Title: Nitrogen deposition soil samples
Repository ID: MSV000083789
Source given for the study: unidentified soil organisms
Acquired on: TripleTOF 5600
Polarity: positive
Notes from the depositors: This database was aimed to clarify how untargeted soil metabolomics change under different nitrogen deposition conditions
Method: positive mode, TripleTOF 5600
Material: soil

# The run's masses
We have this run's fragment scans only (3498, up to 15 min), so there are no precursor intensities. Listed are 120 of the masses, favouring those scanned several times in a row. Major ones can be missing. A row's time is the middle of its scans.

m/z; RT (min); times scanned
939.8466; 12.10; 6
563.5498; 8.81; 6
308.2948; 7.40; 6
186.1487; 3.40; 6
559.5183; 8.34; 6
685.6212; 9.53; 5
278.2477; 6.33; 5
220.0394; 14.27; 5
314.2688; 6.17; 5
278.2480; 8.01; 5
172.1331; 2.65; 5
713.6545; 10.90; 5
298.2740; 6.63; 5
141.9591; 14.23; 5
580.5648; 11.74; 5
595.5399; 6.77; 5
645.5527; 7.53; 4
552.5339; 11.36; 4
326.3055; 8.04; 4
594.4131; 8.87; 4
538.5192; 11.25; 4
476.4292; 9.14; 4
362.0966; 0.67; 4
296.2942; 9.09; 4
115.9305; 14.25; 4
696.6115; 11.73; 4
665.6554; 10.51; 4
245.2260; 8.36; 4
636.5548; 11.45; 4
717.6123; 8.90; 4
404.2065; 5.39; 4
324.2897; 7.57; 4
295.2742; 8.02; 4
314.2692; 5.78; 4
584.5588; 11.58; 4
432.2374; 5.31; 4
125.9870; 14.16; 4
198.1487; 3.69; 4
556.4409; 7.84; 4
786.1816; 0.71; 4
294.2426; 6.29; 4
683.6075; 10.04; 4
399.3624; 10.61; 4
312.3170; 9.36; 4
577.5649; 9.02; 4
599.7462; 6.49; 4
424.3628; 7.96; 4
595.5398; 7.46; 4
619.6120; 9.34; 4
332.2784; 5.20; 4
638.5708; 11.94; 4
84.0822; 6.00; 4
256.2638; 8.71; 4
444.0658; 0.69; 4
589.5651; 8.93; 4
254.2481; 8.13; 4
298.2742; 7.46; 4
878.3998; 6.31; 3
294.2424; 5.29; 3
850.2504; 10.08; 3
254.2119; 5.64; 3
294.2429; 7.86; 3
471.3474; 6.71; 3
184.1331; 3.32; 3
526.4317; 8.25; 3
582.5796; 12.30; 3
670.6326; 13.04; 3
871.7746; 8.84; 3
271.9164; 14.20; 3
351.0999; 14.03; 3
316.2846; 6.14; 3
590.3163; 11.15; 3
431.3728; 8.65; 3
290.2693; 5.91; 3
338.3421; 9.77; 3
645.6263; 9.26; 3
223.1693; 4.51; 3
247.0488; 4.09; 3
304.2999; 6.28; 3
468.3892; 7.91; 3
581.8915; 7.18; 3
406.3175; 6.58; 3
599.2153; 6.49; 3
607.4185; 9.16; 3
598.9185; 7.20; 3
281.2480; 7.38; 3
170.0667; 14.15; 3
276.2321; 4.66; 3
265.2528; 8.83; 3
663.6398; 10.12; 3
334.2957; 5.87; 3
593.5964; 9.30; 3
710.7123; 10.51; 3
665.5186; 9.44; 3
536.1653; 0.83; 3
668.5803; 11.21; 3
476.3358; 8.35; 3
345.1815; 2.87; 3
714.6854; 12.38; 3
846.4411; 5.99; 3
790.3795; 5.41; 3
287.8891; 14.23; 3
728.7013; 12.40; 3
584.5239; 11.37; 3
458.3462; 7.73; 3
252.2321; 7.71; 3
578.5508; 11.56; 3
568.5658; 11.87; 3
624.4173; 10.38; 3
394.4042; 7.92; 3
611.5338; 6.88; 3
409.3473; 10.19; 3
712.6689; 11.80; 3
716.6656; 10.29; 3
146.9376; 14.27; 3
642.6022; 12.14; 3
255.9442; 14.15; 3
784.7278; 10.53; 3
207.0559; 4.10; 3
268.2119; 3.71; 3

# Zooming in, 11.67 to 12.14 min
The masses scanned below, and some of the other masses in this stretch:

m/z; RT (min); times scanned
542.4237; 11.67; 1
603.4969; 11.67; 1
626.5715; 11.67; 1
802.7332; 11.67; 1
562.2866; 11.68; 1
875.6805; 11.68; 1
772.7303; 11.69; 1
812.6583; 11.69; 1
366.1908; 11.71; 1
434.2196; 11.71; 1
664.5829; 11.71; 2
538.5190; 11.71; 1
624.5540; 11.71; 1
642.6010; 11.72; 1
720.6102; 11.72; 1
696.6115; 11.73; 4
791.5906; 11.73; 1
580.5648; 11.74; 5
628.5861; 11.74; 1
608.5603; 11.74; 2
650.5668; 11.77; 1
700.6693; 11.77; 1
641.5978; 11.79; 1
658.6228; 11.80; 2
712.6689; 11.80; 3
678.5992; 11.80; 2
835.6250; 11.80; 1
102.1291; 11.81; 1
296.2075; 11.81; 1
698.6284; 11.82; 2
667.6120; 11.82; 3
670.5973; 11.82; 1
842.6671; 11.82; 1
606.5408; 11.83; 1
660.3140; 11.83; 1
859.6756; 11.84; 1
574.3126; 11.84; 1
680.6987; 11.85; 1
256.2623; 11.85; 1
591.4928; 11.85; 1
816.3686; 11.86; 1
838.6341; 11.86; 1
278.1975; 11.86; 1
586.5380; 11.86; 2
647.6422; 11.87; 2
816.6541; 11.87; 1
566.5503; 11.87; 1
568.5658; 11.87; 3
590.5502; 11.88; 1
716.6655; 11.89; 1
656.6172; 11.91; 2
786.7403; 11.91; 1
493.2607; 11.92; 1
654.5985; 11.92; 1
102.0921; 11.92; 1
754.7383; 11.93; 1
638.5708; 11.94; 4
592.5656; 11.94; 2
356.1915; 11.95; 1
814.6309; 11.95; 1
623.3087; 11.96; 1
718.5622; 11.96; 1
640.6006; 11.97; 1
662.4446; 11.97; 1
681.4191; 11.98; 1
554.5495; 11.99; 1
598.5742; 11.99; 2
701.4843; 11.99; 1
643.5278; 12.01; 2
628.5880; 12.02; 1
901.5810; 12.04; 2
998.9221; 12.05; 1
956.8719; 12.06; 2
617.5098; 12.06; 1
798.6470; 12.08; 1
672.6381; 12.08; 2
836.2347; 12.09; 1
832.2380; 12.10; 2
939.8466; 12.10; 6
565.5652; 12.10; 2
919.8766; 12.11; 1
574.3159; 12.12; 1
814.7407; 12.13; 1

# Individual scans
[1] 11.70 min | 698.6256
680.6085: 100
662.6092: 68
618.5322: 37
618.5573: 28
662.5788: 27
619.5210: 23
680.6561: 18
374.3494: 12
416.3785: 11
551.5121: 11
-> Tentative composition C42H84NO6+.

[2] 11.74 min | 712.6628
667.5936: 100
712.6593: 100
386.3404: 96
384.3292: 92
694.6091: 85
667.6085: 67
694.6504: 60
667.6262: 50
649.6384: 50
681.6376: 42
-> Precursor loses H2O to 694.6504, C2H7N to 667.6085. No confident formula. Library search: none.

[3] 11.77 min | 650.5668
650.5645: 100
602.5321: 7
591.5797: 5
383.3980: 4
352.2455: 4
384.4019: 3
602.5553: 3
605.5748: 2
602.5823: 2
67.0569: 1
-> The ion is C38H77NNaO5+. This ion alone may not settle the call.

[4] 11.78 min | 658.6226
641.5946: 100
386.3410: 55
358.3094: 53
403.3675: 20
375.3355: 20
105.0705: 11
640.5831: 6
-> Precursor loses NH3 to 641.5946. Tentative composition C42H80N3O2+.
Ranked candidates for C42H76N2O2 [M+NH4]+: CCCCCCCCCCCCCCCCCC(=O)NCc1cccc(CNC(=O)CCCCCCCCCCCCCCC)c1 (in silico), p=0.20; something else, p=0.80

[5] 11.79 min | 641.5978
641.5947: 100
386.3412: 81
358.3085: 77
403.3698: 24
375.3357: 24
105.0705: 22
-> Ion C42H77N2O2+, likely [M+H]+ of C42H76N2O2; structure open.
Ranked candidates for C42H76N2O2 [M+H]+: CCCCCCCCCCCCCCCCCC(=O)NCc1cccc(CNC(=O)CCCCCCCCCCCCCCC)c1 (in silico), p=0.21; something else, p=0.79

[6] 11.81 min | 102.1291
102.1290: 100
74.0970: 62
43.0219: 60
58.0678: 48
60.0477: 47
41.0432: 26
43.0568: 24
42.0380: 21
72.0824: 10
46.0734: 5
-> Precursor loses C2H4 to 74.0970, C3H9N to 43.0568. Ion C6H16N+, likely [M+H]+ of C6H15N; structure open. Much of the strong signal is not assigned to this ion.

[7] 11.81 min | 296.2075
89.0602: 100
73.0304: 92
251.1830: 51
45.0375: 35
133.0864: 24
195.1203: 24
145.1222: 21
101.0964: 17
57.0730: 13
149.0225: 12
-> Ion C13H30NO6+, likely [M+NH4]+ of C13H26O6; structure open.
Ranked candidates for C13H26O6 [M+NH4]+: CCCCOCCOCCOCCOCCOC=O (in silico), p=0.22; something else, p=0.78

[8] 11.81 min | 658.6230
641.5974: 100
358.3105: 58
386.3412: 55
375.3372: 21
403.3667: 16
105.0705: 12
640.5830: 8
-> Comes out with scan 5, and the two masses fit one molecule, C42H76N2O2, as [M+H]+ there and [M+NH4]+ here. So this ion is probably C42H80N3O2+.
Ranked candidates for C42H76N2O2 [M+NH4]+: CCCCCCCCCCCCCCCCCC(=O)NCc1cccc(CNC(=O)CCCCCCCCCCCCCCC)c1 (in silico), p=0.20; something else, p=0.80

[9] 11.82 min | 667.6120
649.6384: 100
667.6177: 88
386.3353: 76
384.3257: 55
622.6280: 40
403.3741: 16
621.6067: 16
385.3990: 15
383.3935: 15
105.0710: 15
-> Precursor loses CH2O2 to 621.6067. No confident formula. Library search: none.

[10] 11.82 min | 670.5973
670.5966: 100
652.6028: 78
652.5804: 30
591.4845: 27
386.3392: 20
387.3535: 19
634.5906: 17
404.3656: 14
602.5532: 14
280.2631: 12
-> Tentative composition C40H80NO6+. A better scan would help confirm this.

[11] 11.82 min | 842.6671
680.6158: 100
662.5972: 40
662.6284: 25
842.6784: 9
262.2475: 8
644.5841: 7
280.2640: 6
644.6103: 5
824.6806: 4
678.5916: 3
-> Precursor loses C6H10O5 to 680.6158. Likely the lipid HexCer 42:2;O4 (C48H91NO10, [M+H]+).

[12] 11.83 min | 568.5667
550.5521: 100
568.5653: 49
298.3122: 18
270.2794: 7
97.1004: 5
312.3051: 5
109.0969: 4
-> The ion is C36H74NO3+. Likely class: Sphingolipids.

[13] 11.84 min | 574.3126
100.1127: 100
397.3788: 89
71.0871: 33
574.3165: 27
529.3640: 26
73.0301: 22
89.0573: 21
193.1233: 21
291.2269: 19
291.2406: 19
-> Low-mass fragments fit 100.1127 C6H14N+. No confident formula. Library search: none.

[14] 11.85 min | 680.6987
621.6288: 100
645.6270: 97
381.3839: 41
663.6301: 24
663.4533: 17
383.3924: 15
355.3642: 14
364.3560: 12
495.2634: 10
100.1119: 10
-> Precursor loses C3H9N to 621.6288. Low-mass fragments fit 100.1119 C6H14N+. No confident formula. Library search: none.

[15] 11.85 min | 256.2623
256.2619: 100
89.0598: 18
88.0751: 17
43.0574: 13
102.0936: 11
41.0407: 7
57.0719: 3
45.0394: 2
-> Ion C16H34NO+, likely [M+H]+ of C16H33NO; structure open.

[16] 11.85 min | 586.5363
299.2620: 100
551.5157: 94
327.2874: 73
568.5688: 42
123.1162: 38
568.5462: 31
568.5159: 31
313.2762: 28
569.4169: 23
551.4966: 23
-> Precursor loses H2O + NH3 to 551.4966. Tentative composition C35H72NO5+.

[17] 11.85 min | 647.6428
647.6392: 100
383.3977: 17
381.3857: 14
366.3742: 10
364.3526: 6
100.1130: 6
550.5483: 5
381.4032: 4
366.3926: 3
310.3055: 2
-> Ion C42H83N2O2+, likely [M+H]+ of C42H82N2O2; structure open. Likely class: Fatty Acyls.
Ranked candidates for C42H82N2O2 [M+H]+: CCCCCCCCC=CCCCCCCCC(=O)NCCCCC(C)NC(=O)CCCCCCCCCCCCCCCCC, p=0.20; CCCCCCCCC=CCCCCCCCC(=O)NCCCCCCNC(=O)CCCCCCCCCCCCCCCCC (in silico), p=0.13; something else, p=0.67

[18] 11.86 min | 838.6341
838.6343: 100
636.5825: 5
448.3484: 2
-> Likely the lipid HexCer 40:1;O4 (C46H89NO10, [M+Na]+). This ion alone may not settle the call.

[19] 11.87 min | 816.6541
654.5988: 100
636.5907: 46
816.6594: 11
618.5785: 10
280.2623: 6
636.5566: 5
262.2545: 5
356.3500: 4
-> Comes out with scan 18, and together they fit one molecule, C46H89NO10, as [M+Na]+ there and [M+H]+ here. Precursor loses C6H10O5 to 654.5988, C6H12O6 to 636.5907. A weak lead: HexCer 40:1;O4, C46H89NO10, [M+H]+.

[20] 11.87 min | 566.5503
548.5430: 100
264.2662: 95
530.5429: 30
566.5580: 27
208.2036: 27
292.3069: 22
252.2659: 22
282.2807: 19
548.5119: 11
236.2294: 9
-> Level 3: Cer 18:1;O2/18:0 | C36H71NO3 | [M+H]+.

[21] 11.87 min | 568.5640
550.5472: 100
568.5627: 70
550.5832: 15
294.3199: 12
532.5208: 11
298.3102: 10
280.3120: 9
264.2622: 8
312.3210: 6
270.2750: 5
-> The ion is C36H74NO3+.

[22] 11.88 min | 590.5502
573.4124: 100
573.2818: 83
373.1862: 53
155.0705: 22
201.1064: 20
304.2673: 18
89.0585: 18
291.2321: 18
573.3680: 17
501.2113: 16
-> The ion is C36H73NNaO3+. This ion alone may not settle the call.

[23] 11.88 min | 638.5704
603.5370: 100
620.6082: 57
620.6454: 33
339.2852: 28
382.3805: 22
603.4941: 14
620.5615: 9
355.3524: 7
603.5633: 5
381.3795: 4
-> Lipid: DG 18:1_18:1 (C39H72O5, [M+NH4]+). Chain lengths come from the fragments; sn-positions and double-bond positions are open.

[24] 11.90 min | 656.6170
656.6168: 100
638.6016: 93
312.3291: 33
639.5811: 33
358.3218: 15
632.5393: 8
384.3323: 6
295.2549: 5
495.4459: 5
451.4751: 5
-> Tentative composition C40H82NO5+. A better scan would help confirm this.

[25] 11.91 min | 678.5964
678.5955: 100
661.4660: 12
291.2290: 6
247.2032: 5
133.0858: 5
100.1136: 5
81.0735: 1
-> Ion C40H81NNaO5+, likely [M+Na]+ of C40H81NO5; structure open. This ion alone may not settle the call.

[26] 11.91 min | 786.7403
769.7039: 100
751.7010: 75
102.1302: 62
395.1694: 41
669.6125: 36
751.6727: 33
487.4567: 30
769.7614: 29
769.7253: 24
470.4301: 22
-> Precursor loses H2O + NH3 to 751.7010. No confident formula. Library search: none.

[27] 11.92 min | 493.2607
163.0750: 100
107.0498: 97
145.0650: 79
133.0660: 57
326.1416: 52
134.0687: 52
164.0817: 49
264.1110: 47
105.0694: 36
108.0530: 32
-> No confident formula. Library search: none.

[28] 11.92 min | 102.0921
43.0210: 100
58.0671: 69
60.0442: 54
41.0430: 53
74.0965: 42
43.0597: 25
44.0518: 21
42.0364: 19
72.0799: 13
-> Precursor loses CO to 74.0965, C3H6 to 60.0442. The ion is C5H12NO+. Much of the strong signal is not assigned to this ion.

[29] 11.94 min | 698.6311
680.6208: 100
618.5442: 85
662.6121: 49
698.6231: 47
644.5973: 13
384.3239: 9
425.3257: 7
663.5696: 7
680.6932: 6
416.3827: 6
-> Precursor loses H2O to 680.6208, 2 H2O to 662.6121, 3 H2O to 644.5973. A weak lead: Cer 42:1;O5, C42H83NO6, [M+H]+.

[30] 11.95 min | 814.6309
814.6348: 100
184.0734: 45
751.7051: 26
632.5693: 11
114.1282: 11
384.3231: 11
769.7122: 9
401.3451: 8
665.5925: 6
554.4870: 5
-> phosphatidylcholine; PC 38:2; C46H88NO8P; [M+H]+.

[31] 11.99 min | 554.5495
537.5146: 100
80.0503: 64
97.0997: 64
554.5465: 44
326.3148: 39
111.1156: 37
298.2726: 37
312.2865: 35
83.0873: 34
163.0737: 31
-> Tentative composition C35H72NO3+.

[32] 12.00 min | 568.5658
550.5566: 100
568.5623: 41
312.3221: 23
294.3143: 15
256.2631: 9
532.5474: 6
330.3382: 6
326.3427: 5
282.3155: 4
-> [M+H]+ of C36H73NO3. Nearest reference: Cer 36:0;O2; the fit is partial. (ceramide)

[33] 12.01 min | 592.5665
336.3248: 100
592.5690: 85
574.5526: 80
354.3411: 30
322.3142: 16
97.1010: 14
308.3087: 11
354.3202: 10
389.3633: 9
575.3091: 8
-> Precursor loses H2O to 574.5526. Ion C38H74NO3+, likely [M+H]+ of C38H73NO3; structure open.

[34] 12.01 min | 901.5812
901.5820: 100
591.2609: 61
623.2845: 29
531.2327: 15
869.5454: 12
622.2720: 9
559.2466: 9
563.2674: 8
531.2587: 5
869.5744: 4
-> Tentative composition C56H77N4O6+. Likely class: Tetrapyrroles and derivatives.

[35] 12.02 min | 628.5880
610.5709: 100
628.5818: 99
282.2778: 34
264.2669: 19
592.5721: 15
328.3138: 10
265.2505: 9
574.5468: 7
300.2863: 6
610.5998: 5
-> A weak lead: Cer 38:0;O4, C38H77NO5, [M+H]+.

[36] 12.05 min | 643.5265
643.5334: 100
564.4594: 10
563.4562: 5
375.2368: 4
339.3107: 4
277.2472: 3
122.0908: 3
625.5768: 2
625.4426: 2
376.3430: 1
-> Comes out with scan 23, and the two masses fit one molecule, C39H72O5, as [M+NH4]+ there and [M+Na]+ here. So this ion is probably C39H72NaO5+.

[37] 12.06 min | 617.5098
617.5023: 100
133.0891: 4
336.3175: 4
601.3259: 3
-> The ion is C37H70NaO5+. This ion alone may not settle the call.

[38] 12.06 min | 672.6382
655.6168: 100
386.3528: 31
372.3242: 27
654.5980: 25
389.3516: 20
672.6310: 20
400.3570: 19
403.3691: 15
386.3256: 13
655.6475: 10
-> Tentative formulas, best first: C43H82N3O2+ 0.41. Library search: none.

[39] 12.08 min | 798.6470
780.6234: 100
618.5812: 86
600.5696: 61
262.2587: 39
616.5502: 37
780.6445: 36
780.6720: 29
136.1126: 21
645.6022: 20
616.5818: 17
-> Precursor loses C6H12O6 to 618.5812. Ion C46H88NO9+, likely [M+H]+ of C46H87NO9; structure open. Likely class: Sphingolipids.

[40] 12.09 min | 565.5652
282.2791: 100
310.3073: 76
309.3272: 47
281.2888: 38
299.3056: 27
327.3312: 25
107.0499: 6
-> [M+H]+ of C36H72N2O2; probably N-[2-(hexadecanoylamino)ethyl]octadecanamide, CCCCCCCCCCCCCCCCCC(=O)NCCNC(=O)CCCCCCCCCCCCCCC or a near isomer. Likely class: Fatty Acyls.

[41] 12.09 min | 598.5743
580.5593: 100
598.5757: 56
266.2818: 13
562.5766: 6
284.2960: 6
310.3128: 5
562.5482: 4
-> The ion is C37H76NO4+. A better scan would help confirm this.

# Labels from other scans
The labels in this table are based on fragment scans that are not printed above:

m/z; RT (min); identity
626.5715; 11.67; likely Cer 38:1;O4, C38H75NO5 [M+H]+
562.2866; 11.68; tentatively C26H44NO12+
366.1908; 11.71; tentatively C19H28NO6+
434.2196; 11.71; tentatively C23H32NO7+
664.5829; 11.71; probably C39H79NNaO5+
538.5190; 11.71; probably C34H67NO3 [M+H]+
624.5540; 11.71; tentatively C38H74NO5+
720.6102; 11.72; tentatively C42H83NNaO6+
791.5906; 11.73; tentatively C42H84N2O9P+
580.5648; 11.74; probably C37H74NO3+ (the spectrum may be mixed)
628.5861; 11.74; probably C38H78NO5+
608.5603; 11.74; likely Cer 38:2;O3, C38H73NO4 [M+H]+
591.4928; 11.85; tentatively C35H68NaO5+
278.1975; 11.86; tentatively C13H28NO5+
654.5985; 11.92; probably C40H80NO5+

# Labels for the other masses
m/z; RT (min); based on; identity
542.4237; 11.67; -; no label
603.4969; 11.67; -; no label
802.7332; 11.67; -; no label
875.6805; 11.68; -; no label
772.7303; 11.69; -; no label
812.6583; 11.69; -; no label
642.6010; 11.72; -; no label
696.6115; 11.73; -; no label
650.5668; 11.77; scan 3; probably C38H77NNaO5+
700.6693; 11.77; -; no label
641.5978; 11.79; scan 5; probably C42H76N2O2 [M+H]+
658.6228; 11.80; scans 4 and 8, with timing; probably [M+NH4]+ of the molecule that gives 641.5978 (C42H76N2O2)
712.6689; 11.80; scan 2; no label
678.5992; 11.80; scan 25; probably C40H81NO5 [M+Na]+
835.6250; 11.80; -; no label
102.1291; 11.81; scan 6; probably C6H15N [M+H]+ (the spectrum may be mixed)
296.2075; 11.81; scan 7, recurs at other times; probably C13H26O6 [M+NH4]+ (perhaps background, or a peak's tail)
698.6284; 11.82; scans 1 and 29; tentatively Cer 42:1;O5, C42H83NO6 [M+H]+
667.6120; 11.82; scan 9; no label
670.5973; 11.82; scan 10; tentatively C40H80NO6+
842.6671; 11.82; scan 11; likely HexCer 42:2;O4, C48H91NO10 [M+H]+
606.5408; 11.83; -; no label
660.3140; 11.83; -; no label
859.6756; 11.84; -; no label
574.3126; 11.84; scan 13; no label
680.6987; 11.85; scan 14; no label
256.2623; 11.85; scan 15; probably C16H33NO [M+H]+
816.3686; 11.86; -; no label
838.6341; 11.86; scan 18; likely HexCer 40:1;O4, C46H89NO10 [M+Na]+
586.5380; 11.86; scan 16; tentatively C35H72NO5+
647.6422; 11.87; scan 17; probably C42H82N2O2 [M+H]+
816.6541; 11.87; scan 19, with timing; probably [M+H]+ of the molecule that gives 838.6341 (likely HexCer 40:1;O4)
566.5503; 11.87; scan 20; Cer 18:1;O2/18:0, C36H71NO3 [M+H]+
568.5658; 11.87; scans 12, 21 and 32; tentatively Cer 36:0;O2 or an isomer, C36H73NO3 [M+H]+
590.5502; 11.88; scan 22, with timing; probably [M+Na]+ of the molecule that gives 568.5658 (tentatively Cer 36:0;O2 or an isomer)
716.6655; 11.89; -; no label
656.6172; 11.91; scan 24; tentatively C40H82NO5+
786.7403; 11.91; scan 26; no label
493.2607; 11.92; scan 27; no label
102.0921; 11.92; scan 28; probably C5H12NO+ (the spectrum may be mixed)
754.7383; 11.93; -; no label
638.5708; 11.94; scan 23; DG 18:1_18:1, C39H72O5 [M+NH4]+
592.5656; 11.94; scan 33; probably C38H73NO3 [M+H]+
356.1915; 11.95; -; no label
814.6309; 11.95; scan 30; PC 38:2, C46H88NO8P [M+H]+
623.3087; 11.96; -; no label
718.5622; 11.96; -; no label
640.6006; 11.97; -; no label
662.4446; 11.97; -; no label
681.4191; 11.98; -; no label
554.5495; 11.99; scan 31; tentatively C35H72NO3+
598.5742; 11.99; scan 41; probably C37H76NO4+
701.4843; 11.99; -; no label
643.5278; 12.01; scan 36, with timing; probably [M+Na]+ of the molecule that gives 638.5708 (DG 18:1_18:1)
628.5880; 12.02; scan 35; tentatively Cer 38:0;O4, C38H77NO5 [M+H]+
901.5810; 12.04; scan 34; tentatively C56H77N4O6+
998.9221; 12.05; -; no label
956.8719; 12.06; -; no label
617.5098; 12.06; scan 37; probably C37H70NaO5+
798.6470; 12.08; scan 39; probably C46H87NO9 [M+H]+
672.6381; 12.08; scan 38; no label
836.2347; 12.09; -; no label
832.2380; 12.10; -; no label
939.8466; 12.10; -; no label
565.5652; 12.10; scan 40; likely N-[2-(hexadecanoylamino)ethyl]octadecanamide or an isomer, C36H72N2O2 [M+H]+, usually a lab contaminant
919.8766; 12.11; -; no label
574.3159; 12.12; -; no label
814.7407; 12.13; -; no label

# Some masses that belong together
- At 11.79 min, 2 masses probably come from one molecule, C42H76N2O2: 641.5978 [M+H]+ and 658.6228 [M+NH4]+.
- At 11.86 min, 2 masses probably come from one molecule, likely HexCer 40:1;O4 (C46H89NO10): 838.6341 [M+Na]+ and 816.6541 [M+H]+.
- At 11.87 min, 2 masses probably come from one molecule, tentatively Cer 36:0;O2 or an isomer (C36H73NO3): 568.5658 [M+H]+ and 590.5502 [M+Na]+.
- At 11.94 min, 2 masses probably come from one molecule, DG 18:1_18:1 (C39H72O5): 638.5708 [M+NH4]+ and 643.5278 [M+Na]+.